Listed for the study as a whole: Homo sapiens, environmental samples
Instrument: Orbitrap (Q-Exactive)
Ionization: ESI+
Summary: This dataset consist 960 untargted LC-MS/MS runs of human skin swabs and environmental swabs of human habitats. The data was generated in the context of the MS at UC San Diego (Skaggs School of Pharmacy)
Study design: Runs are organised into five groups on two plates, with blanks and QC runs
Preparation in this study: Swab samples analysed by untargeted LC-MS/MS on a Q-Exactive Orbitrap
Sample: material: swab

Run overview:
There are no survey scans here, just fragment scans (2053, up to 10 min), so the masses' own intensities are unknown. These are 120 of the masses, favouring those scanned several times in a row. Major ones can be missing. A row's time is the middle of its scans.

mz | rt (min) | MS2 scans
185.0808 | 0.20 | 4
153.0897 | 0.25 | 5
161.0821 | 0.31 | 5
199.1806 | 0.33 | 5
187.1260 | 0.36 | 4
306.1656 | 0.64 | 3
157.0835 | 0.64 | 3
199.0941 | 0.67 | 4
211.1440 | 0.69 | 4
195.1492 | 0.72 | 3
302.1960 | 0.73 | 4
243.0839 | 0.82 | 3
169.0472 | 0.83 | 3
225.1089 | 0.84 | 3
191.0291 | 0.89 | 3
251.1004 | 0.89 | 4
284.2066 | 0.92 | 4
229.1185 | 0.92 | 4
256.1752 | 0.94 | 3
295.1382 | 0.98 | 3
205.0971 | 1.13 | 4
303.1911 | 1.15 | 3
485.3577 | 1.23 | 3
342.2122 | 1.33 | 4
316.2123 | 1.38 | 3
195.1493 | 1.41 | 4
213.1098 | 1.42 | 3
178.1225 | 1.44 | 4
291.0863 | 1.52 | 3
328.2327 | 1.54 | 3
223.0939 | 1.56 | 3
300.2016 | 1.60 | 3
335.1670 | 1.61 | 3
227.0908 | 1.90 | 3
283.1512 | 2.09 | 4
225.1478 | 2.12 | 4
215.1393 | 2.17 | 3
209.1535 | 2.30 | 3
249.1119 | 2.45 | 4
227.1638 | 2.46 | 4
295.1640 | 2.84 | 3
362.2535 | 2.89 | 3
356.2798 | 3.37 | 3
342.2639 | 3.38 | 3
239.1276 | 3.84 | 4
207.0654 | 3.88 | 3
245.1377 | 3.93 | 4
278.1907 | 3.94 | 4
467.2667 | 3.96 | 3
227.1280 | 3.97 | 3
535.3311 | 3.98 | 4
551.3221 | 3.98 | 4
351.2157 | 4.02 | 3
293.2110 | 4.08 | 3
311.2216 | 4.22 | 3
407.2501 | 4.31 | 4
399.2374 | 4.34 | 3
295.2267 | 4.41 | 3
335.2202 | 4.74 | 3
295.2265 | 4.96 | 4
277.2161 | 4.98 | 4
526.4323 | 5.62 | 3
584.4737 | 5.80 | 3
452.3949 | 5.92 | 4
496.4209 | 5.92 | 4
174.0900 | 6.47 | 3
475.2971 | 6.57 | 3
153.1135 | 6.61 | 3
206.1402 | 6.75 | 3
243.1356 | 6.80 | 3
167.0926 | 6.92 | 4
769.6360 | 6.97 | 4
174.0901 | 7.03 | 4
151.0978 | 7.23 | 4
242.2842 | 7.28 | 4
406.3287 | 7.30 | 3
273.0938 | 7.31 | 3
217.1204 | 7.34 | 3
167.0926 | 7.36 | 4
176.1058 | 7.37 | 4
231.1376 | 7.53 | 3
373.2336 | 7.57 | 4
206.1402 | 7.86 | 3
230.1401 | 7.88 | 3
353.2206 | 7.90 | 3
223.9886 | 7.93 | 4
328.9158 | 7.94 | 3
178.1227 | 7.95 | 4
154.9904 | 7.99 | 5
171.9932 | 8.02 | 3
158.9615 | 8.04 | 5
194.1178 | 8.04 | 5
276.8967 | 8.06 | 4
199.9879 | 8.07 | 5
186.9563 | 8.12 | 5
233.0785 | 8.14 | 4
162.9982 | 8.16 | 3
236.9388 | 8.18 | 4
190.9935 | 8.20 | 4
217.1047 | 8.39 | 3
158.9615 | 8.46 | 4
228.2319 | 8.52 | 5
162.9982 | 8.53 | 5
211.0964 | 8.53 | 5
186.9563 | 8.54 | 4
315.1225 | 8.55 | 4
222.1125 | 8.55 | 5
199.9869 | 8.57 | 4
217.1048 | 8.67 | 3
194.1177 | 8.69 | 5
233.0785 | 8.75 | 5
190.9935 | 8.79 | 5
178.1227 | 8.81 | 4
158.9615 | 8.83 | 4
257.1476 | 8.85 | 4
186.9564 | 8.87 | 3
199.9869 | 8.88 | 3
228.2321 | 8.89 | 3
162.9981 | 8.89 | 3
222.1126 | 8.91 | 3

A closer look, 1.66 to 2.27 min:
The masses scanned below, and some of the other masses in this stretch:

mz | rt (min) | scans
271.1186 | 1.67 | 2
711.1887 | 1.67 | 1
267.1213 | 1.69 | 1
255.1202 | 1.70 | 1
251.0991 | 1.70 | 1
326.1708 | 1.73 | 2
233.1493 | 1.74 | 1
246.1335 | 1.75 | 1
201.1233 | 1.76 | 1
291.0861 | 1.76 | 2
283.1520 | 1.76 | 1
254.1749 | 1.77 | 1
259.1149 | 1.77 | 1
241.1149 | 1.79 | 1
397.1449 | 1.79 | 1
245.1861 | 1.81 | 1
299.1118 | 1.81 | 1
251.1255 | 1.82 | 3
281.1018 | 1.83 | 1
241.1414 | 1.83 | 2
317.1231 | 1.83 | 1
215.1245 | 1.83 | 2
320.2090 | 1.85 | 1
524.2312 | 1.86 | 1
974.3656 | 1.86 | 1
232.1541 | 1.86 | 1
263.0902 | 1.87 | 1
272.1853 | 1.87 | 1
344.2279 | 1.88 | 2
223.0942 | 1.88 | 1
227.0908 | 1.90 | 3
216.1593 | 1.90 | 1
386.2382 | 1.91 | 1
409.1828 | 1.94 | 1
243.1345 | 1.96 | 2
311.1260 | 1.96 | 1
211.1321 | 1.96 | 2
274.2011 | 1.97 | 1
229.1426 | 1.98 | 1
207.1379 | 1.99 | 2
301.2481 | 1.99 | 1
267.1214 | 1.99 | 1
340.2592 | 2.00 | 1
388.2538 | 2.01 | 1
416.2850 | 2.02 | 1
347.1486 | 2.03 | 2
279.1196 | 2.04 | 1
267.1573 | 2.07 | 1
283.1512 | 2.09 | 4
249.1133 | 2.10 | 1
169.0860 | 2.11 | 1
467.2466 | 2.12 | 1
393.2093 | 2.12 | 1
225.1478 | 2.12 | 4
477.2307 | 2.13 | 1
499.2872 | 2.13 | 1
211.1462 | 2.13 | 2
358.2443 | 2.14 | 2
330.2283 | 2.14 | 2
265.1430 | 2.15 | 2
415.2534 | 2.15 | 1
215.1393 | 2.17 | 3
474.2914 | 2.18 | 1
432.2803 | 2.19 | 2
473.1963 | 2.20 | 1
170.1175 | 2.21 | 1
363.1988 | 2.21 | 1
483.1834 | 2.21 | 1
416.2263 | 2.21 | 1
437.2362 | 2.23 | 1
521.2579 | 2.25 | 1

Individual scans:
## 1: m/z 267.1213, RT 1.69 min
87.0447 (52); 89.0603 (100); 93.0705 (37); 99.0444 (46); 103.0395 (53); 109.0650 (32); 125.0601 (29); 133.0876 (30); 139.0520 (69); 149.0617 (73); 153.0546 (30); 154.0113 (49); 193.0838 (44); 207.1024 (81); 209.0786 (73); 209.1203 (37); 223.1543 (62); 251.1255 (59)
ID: By mass alone: 153.0546 C8H9O3+, 125.0601 C7H9O2+, 109.0650 C7H9O+, 103.0395 C4H7O3+, 99.0444 C5H7O2+, 93.0705 C7H9+, 89.0603 C4H9O2+, 87.0447 C4H7O2+.

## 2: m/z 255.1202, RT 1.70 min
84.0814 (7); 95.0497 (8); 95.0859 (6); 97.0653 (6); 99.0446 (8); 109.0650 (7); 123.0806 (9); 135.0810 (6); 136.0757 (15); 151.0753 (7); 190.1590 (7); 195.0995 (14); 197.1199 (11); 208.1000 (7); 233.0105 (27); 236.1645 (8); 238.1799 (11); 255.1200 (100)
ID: Losses from the precursor: C2H4O2 to 195.0995. By mass alone: 136.0757 C8H10NO+, 99.0446 C5H7O2+, 97.0653 C6H9O+, 95.0859 C7H11+.

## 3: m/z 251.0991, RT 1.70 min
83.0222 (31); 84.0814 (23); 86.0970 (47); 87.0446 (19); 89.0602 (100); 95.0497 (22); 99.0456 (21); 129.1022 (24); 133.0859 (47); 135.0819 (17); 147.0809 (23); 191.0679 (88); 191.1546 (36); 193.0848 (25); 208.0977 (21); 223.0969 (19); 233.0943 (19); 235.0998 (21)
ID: By mass alone: 133.0859 C6H13O3+, 129.1022 C6H13N2O+, 95.0497 C6H7O+, 89.0602 C4H9O2+, 87.0446 C4H7O2+, 86.0970 C5H12N+, 84.0814 C5H10N+.

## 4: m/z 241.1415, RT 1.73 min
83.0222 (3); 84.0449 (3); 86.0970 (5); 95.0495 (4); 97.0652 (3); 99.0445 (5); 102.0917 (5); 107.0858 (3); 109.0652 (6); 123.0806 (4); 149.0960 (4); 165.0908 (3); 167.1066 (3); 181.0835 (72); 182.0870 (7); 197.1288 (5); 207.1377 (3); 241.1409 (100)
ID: Tentative composition C11H22NaO4+.
Peak formulas, by exact mass:
  m/z 241.1409 precursor
  m/z 181.0835 C8H14NaO3+ (C3H8O lost)
  m/z 149.0960 C10H13O+
  m/z 123.0806 C8H11O+
  m/z 109.0652 C7H9O+
  m/z 107.0858 C8H11+
  m/z 99.0445 C5H7O2+
  m/z 95.0495 C6H7O+
Candidates for C11H22O4 [M+Na]+, with the chance of each:
  4-methoxy-2,4-dimethyl-6-propan-2-yloxyoxan-3-ol, COC1(C)CC(OC(C)C)OC(C)C1O 0.05
  2-(hydroxymethyl)-4,5-dimethyl-6-propan-2-yloxyoxan-3-ol, CC(C)OC1OC(CO)C(O)C(C)C1C 0.05
  not listed 0.90

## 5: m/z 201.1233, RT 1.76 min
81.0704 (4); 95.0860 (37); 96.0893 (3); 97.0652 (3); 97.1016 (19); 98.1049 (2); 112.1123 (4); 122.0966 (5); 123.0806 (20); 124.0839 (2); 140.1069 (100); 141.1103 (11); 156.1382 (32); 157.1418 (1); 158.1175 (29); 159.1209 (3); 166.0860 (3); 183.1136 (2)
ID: Tentative composition C9H17N2O3+. This scan alone may not settle the call.
Peak formulas, by exact mass:
  m/z 158.1175 C8H16NO2+ (HNCO lost)
  m/z 140.1069 C8H14NO+ (CH3NO2 lost)
  m/z 123.0806 C8H11O+ (CH6N2O2 lost)
  m/z 122.0966 C8H12N+ (CH5NO3 lost)
  m/z 112.1123 C7H14N+ (C2H3NO3 lost)
  m/z 97.1016 C7H13+
  m/z 95.0860 C7H11+

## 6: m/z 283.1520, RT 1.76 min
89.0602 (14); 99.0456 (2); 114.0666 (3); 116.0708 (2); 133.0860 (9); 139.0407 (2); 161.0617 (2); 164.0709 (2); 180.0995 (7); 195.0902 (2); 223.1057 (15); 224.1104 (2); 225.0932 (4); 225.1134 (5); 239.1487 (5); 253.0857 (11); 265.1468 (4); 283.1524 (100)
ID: Tentative composition C13H24NaO5+.

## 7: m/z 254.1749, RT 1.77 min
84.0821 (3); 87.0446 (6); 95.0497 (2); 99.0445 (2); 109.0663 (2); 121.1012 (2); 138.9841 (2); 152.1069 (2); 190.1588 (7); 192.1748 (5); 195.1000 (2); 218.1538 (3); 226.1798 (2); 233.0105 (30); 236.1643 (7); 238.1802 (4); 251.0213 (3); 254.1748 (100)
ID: Ion C14H24NO3+, likely [M+H]+ of C14H23NO3; structure open.

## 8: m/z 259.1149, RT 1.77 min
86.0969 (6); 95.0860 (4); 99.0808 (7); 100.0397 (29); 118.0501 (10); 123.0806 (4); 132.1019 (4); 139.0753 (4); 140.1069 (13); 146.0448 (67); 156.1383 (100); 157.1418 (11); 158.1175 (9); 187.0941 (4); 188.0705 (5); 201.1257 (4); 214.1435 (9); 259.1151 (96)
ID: By mass alone: 99.0808 C6H11O+.

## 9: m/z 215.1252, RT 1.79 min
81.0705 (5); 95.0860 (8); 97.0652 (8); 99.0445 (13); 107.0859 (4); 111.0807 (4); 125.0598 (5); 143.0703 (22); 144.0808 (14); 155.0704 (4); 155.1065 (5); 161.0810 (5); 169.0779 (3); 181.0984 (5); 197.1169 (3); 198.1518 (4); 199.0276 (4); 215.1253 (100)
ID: By mass alone: 155.0704 C8H11O3+, 143.0703 C7H11O3+.

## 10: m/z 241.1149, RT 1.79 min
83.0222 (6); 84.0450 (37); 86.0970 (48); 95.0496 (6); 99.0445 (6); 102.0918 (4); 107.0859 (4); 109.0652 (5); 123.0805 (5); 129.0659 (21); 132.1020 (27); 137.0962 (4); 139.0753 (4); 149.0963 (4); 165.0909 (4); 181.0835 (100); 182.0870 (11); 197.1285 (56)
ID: By mass alone: 132.1020 C6H14NO2+, 129.0659 C5H9N2O2+, 99.0445 C5H7O2+, 86.0970 C5H12N+, 84.0450 C4H6NO+.

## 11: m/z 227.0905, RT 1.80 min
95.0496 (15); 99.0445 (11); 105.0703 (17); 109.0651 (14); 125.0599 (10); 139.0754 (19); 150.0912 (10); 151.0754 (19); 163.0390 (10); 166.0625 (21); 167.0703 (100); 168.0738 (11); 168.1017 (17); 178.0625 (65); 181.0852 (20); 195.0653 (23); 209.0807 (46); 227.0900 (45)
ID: Ion C11H15O5+, likely [M+H]+ of C11H14O5; structure open.
Peak formulas, by exact mass:
  m/z 227.0900 precursor
  m/z 209.0807 C11H13O4+ (H2O lost)
  m/z 195.0653 C10H11O4+ (CH4O lost)
  m/z 178.0625 C10H10O3+•
  m/z 167.0703 C9H11O3+ (C2H4O2 lost)
  m/z 166.0625 C9H10O3+•
  m/z 163.0390 C9H7O3+
  m/z 151.0754 C9H11O2+ (C2H4O3 lost)
  m/z 139.0754 C8H11O2+ (C3H4O3 lost)
  m/z 125.0599 C7H9O2+
  m/z 109.0651 C7H9O+
  m/z 105.0703 C8H9+
  m/z 99.0445 C5H7O2+
  m/z 95.0496 C6H7O+

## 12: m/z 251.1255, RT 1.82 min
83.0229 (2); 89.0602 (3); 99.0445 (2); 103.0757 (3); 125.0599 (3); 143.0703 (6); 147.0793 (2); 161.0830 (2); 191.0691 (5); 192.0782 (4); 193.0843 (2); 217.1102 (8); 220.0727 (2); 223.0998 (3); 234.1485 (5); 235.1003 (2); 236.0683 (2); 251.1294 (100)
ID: By mass alone: 143.0703 C7H11O3+, 125.0599 C7H9O2+, 103.0757 C5H11O2+, 99.0445 C5H7O2+, 89.0602 C4H9O2+.

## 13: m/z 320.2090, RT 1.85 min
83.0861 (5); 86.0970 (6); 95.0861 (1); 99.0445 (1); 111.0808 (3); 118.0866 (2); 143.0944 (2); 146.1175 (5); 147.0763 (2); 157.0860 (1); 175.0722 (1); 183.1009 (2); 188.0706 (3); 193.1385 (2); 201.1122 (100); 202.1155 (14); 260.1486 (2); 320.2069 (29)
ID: By mass alone: 86.0970 C5H12N+, 83.0861 C6H11+.

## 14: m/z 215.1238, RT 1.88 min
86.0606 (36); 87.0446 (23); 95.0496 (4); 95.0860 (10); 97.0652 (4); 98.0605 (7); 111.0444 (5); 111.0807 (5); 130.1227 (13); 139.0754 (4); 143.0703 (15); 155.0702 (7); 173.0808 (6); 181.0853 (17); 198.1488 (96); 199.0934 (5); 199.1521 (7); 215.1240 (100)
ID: No annotation.

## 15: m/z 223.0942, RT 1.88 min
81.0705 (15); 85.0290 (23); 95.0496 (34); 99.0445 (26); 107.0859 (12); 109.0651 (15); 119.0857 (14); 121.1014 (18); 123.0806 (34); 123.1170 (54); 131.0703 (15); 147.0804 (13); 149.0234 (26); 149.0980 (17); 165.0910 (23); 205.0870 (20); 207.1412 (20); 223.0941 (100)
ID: Ion C10H16NaO4+, likely [M+Na]+ of C10H16O4; structure open. This scan alone may not settle the call.
Peak formulas, by exact mass:
  m/z 223.0941 precursor
  m/z 165.0910 C10H13O2+
  m/z 147.0804 C10H11O+
  m/z 131.0703 C6H11O3+ (C4H5NaO lost)
  m/z 123.0806 C8H11O+
  m/z 121.1014 C9H13+
  m/z 119.0857 C9H11+
  m/z 109.0651 C7H9O+
  m/z 107.0859 C8H11+
  m/z 99.0445 C5H7O2+
  m/z 95.0496 C6H7O+
  m/z 85.0290 C4H5O2+
  m/z 81.0705 C6H9+

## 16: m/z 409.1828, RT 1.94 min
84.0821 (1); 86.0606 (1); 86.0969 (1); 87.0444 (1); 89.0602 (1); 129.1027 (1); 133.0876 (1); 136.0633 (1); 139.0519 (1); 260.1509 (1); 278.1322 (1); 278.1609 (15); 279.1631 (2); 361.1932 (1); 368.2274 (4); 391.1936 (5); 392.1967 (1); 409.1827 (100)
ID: By mass alone: 89.0602 C4H9O2+, 87.0444 C4H7O2+, 86.0969 C5H12N+, 86.0606 C4H8NO+.

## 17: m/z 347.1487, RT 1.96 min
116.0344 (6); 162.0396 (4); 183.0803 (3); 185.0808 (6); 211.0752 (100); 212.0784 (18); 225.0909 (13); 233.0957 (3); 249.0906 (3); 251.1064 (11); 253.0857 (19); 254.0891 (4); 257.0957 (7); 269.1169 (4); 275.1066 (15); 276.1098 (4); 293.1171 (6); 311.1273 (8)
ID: Tentatively Oc1ccc2cc1-c1cc(ccc1O)CC(O)C(O)CC(O)C(O)C2 or a related isomer (C19H22O6, [M+H]+).
Peak formulas, by exact mass:
  m/z 311.1273 C19H19O4+ (2 H2O lost)
  m/z 293.1171 C19H17O3+ (3 H2O lost)
  m/z 275.1066 C19H15O2+
  m/z 269.1169 C17H17O3+ (C2H6O3 lost)
  m/z 257.0957 C19H13O+
  m/z 253.0857 C16H13O3+
  m/z 251.1064 C17H15O2+
  m/z 225.0909 C15H13O2+
  m/z 211.0752 C14H11O2+
  m/z 185.0808 C9H13O4+
Candidates for C19H22O6 [M+H]+, with the chance of each:
  Oc1ccc2cc1-c1cc(ccc1O)CC(O)C(O)CC(O)C(O)C2 0.35
  Oc1ccc2cc1-c1cc(ccc1O)CC(O)C(O)C(O)CC(O)C2 0.11
  not listed 0.54

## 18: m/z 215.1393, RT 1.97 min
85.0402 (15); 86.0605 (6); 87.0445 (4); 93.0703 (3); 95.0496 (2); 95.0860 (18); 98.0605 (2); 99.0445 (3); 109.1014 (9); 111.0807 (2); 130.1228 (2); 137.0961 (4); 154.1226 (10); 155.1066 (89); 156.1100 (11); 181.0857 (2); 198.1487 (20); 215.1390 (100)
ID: Tentatively Dethiobiotin, CC1NC(=O)NC1CCCCCC(=O)O or a related isomer (C10H18N2O3, [M+H]+).
Peak formulas, by exact mass:
  m/z 215.1390 precursor
  m/z 155.1066 C9H15O2+ (CH4N2O lost)
  m/z 154.1226 C9H16NO+ (CH3NO2 lost)
  m/z 137.0961 C9H13O+ (CH6N2O2 lost)
  m/z 109.1014 C8H13+
  m/z 95.0860 C7H11+
  m/z 86.0605 C4H8NO+
  m/z 85.0402 C3H5N2O+
Candidates for C10H18N2O3 [M+H]+, with the chance of each:
  Dethiobiotin, CC1NC(=O)NC1CCCCCC(=O)O 0.31
  not listed 0.69

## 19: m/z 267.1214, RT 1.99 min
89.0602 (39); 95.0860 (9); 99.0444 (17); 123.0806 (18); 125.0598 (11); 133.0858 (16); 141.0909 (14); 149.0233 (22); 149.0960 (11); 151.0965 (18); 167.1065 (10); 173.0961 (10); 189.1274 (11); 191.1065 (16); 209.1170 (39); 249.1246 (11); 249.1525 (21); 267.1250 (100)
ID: By mass alone: 125.0598 C7H9O2+, 123.0806 C8H11O+, 99.0444 C5H7O2+, 95.0860 C7H11+, 89.0602 C4H9O2+.

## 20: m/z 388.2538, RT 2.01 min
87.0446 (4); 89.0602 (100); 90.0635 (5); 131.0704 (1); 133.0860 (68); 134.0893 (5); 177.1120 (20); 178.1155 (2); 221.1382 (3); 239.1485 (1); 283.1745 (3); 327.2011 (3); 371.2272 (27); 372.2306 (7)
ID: [M+NH4]+ of C16H34O9: Octaethylene glycol, OCCOCCOCCOCCOCCOCCOCCOCCO.
Peak formulas, by exact mass:
  m/z 371.2272 C16H35O9+ (NH3 lost)
  m/z 177.1120 C8H17O4+
  m/z 133.0860 C6H13O3+
  m/z 89.0602 C4H9O2+
Candidates for C16H34O9 [M+NH4]+, with the chance of each:
  Octaethylene glycol, OCCOCCOCCOCCOCCOCCOCCOCCO 0.90
  not listed 0.10

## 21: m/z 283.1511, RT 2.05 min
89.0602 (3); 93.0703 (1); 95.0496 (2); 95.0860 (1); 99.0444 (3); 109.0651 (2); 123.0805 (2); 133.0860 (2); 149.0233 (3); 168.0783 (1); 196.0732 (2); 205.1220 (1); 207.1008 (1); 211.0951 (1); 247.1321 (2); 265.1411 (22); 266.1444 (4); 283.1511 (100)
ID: Ion C13H24NaO5+, likely [M+Na]+ of C13H24O5; structure open.
Peak formulas, by exact mass:
  m/z 283.1511 precursor
  m/z 265.1411 C13H22NaO4+ (H2O lost)
  m/z 211.0951 C9H16NaO4+ (C4H8O lost)
  m/z 205.1220 C13H17O2+
  m/z 133.0860 C6H13O3+
  m/z 123.0805 C8H11O+
  m/z 109.0651 C7H9O+
  m/z 99.0444 C5H7O2+
  m/z 95.0860 C7H11+
  m/z 95.0496 C6H7O+
  m/z 93.0703 C7H9+
  m/z 89.0602 C4H9O2+

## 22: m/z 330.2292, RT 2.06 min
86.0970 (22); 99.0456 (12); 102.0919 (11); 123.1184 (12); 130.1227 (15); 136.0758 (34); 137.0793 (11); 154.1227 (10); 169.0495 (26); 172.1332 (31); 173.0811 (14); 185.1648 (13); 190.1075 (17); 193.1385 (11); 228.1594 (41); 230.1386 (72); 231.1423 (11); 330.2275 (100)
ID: By mass alone: 154.1227 C9H16NO+, 130.1227 C7H16NO+, 102.0919 C5H12NO+, 86.0970 C5H12N+.

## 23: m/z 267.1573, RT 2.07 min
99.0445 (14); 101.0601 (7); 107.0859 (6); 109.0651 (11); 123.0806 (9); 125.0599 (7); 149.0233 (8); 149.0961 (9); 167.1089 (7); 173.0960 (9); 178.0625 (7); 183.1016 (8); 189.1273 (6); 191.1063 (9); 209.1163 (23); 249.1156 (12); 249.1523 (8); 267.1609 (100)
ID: By mass alone: 149.0961 C10H13O+, 123.0806 C8H11O+, 101.0601 C5H9O2+, 99.0445 C5H7O2+.

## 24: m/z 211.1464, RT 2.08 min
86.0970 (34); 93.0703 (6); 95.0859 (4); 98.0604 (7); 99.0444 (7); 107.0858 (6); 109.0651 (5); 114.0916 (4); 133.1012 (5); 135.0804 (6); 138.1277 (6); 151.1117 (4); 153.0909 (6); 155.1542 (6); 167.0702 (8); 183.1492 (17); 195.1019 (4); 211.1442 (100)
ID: Ion C11H19N2O2+, likely [M+H]+ of C11H18N2O2; structure open. Class: Carboxylic acids and derivatives.
Peak formulas, by exact mass:
  m/z 211.1442 precursor
  m/z 183.1492 C10H19N2O+ (CO lost)
  m/z 155.1542 C9H19N2+ (C2O2 lost)
  m/z 153.0909 C9H13O2+ (C2H6N2 lost)
  m/z 151.1117 C10H15O+ (CH4N2O lost)
  m/z 138.1277 C9H16N+ (C2H3NO2 lost)
  m/z 135.0804 C9H11O+ (C2H8N2O lost)
  m/z 133.1012 C10H13+ (CH6N2O2 lost)
  m/z 114.0916 C6H12NO+ (C5H7NO lost)
  m/z 109.0651 C7H9O+
  m/z 107.0858 C8H11+
  m/z 99.0444 C5H7O2+
  m/z 98.0604 C5H8NO+
  m/z 95.0859 C7H11+
  m/z 93.0703 C7H9+
  m/z 86.0970 C5H12N+
Candidates for C11H18N2O2 [M+H]+, with the chance of each:
  Cyclo(proline-leucine), CC(C)CC1NC(=O)C2CCCN2C1=O 0.20
  CCCCC1NC(=O)C2CCCN2C1=O 0.07
  not listed 0.73

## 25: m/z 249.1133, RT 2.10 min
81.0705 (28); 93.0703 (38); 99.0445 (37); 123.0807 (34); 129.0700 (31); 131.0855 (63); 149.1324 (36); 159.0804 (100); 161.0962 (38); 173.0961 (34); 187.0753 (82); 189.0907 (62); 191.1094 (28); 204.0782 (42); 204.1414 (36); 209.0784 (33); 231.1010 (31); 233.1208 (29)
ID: By mass alone: 131.0855 C10H11+, 129.0700 C10H9+, 123.0807 C8H11O+, 99.0445 C5H7O2+, 93.0703 C7H9+, 81.0705 C6H9+.

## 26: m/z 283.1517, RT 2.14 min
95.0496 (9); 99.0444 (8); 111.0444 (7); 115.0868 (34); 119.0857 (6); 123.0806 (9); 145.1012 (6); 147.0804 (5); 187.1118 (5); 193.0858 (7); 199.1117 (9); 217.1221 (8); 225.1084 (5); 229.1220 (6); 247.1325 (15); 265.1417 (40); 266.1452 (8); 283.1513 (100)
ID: Tentative composition C13H24NaO5+. This scan alone may not settle the call.
Peak formulas, by exact mass:
  m/z 283.1513 precursor
  m/z 265.1417 C13H22NaO4+ (H2O lost)
  m/z 187.1118 C13H15O+
  m/z 147.0804 C10H11O+
  m/z 145.1012 C11H13+
  m/z 123.0806 C8H11O+
  m/z 119.0857 C9H11+
  m/z 111.0444 C6H7O2+
  m/z 99.0444 C5H7O2+
  m/z 95.0496 C6H7O+

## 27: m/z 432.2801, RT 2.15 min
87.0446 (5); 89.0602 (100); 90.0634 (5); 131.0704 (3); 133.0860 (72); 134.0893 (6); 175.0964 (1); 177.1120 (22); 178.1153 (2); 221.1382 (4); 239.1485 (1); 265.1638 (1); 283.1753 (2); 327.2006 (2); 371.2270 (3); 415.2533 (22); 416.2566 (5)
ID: Likely Nonaethylene glycol, OCCOCCOCCOCCOCCOCCOCCOCCOCCO (C18H38O10, [M+NH4]+).
Peak formulas, by exact mass:
  m/z 415.2533 C18H39O10+ (NH3 lost)
  m/z 221.1382 C10H21O5+
  m/z 177.1120 C8H17O4+
  m/z 133.0860 C6H13O3+
  m/z 89.0602 C4H9O2+
  m/z 87.0446 C4H7O2+
Candidates for C18H38O10 [M+NH4]+, with the chance of each:
  Nonaethylene glycol, OCCOCCOCCOCCOCCOCCOCCOCCOCCO 0.88
  not listed 0.12

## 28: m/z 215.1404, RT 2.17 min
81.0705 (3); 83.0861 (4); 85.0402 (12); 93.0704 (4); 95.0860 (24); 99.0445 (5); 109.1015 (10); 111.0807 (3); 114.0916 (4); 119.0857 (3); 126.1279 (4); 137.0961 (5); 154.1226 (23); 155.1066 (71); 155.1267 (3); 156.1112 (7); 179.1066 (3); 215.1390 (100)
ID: Tentative composition C10H19N2O3+.
Peak formulas, by exact mass:
  m/z 215.1390 precursor
  m/z 155.1066 C9H15O2+ (CH4N2O lost)
  m/z 154.1226 C9H16NO+ (CH3NO2 lost)
  m/z 137.0961 C9H13O+ (CH6N2O2 lost)
  m/z 126.1279 C8H16N+ (C2H3NO3 lost)
  m/z 114.0916 C6H12NO+
  m/z 111.0807 C7H11O+
  m/z 109.1015 C8H13+
  m/z 99.0445 C5H7O2+
  m/z 95.0860 C7H11+
  m/z 93.0704 C7H9+
  m/z 85.0402 C3H5N2O+
  m/z 83.0861 C6H11+
  m/z 81.0705 C6H9+

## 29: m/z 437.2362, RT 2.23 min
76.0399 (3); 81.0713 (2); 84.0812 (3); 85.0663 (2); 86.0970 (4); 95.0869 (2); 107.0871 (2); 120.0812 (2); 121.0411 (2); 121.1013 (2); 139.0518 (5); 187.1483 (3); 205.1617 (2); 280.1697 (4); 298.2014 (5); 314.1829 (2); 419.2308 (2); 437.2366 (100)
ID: Appears at about the same time as scan 27, and together they fit one molecule, C18H38O10, as [M+NH4]+ there and [M+Na]+ here. Going by this scan only: By mass alone: 121.1013 C9H13+, 120.0812 C8H10N+, 86.0970 C5H12N+, 84.0812 C5H10N+, 76.0399 C2H6NO2+.

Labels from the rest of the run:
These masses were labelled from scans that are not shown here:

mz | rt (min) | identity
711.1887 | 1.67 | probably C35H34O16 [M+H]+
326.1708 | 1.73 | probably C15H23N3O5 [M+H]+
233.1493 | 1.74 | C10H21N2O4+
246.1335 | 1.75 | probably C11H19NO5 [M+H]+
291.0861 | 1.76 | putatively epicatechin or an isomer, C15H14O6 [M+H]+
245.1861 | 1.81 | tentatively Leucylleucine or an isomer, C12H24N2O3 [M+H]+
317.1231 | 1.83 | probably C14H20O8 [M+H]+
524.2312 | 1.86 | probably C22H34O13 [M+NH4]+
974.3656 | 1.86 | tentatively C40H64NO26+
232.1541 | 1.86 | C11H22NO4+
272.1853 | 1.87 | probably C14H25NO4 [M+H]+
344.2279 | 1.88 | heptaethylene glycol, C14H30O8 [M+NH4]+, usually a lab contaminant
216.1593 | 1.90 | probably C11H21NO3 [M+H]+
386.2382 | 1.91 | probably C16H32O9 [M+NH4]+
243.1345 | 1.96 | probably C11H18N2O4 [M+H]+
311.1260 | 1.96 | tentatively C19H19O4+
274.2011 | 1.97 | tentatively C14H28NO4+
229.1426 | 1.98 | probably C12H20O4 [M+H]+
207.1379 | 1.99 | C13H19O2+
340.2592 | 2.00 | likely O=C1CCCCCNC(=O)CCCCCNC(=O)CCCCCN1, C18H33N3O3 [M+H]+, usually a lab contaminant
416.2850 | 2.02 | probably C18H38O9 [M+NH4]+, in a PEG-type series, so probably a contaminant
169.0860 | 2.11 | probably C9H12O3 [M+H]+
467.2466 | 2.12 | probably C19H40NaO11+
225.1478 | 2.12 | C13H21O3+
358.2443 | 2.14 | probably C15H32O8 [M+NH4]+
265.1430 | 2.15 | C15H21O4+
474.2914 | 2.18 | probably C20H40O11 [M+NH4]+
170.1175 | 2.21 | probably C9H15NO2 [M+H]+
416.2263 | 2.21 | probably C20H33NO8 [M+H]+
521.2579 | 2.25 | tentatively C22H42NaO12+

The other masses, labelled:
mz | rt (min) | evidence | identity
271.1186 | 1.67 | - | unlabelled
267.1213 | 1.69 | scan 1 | unlabelled
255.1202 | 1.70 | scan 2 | unlabelled
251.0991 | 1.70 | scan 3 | unlabelled
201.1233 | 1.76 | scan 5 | tentatively C9H17N2O3+
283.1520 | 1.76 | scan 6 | tentatively C13H24NaO5+
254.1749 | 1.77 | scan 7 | probably C14H23NO3 [M+H]+
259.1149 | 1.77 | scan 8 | unlabelled
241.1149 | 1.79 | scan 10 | unlabelled
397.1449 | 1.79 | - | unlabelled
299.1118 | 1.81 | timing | probably [M+H-H2O]+ of the molecule that gives 317.1231 (C14H20O8)
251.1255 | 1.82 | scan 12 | unlabelled
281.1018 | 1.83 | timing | probably [M+H-2H2O]+ of the molecule that gives 317.1231 (C14H20O8)
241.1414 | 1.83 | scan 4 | tentatively C11H22NaO4+
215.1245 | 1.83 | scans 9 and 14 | unlabelled
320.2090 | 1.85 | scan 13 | unlabelled
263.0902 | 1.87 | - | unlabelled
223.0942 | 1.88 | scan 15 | probably C10H16O4 [M+Na]+
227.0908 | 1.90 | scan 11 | probably C11H14O5 [M+H]+
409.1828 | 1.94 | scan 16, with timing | probably [M+K]+ of the molecule that gives 388.2538 (Octaethylene glycol), usually a lab contaminant
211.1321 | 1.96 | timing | probably [M+H-H2O]+ of the molecule that gives 229.1426 (C12H20O4)
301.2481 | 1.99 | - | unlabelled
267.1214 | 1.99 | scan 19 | unlabelled
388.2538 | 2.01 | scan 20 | Octaethylene glycol, C16H34O9 [M+NH4]+, usually a lab contaminant
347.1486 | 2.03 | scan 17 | tentatively Oc1ccc2cc1-c1cc(ccc1O)CC(O)C(O)CC(O)C(O)C2 or an isomer, C19H22O6 [M+H]+
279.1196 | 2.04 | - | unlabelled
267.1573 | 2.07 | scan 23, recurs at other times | unlabelled (perhaps background, or a peak's tail)
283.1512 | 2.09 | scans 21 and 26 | probably C13H24O5 [M+Na]+
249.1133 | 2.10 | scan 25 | unlabelled
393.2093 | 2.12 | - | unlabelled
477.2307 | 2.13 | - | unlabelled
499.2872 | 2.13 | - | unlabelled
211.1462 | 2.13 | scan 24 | probably C11H18N2O2 [M+H]+
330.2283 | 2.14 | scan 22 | unlabelled
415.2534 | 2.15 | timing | probably [M+H]+ of the molecule that gives 432.2803 (likely Nonaethylene glycol), usually a lab contaminant
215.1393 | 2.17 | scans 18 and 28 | tentatively Dethiobiotin or an isomer, C10H18N2O3 [M+H]+
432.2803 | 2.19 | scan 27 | likely Nonaethylene glycol, C18H38O10 [M+NH4]+, usually a lab contaminant
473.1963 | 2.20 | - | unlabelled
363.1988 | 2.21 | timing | probably [M+Na]+ of the molecule that gives 358.2443 (C15H32O8)
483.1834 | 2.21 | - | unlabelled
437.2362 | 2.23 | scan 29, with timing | probably [M+Na]+ of the molecule that gives 432.2803 (likely Nonaethylene glycol), usually a lab contaminant

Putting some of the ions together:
- At 1.83 min, 3 masses probably come from one molecule, C14H20O8: 317.1231 [M+H]+, 299.1118 [M+H-H2O]+ and 281.1018 [M+H-2H2O]+.
- At 1.98 min, 2 masses probably come from one molecule, C12H20O4: 229.1426 [M+H]+ and 211.1321 [M+H-H2O]+.
- At 2.01 min, 2 masses probably come from one molecule, Octaethylene glycol (C16H34O9), usually a lab contaminant: 388.2538 [M+NH4]+ and 409.1828 [M+K]+.
- At 2.14 min, 2 masses probably come from one molecule, C15H32O8: 358.2443 [M+NH4]+ and 363.1988 [M+Na]+.
- At 2.19 min, 3 masses probably come from one molecule, likely Nonaethylene glycol (C18H38O10), usually a lab contaminant: 432.2803 [M+NH4]+, 415.2534 [M+H]+ and 437.2362 [M+Na]+.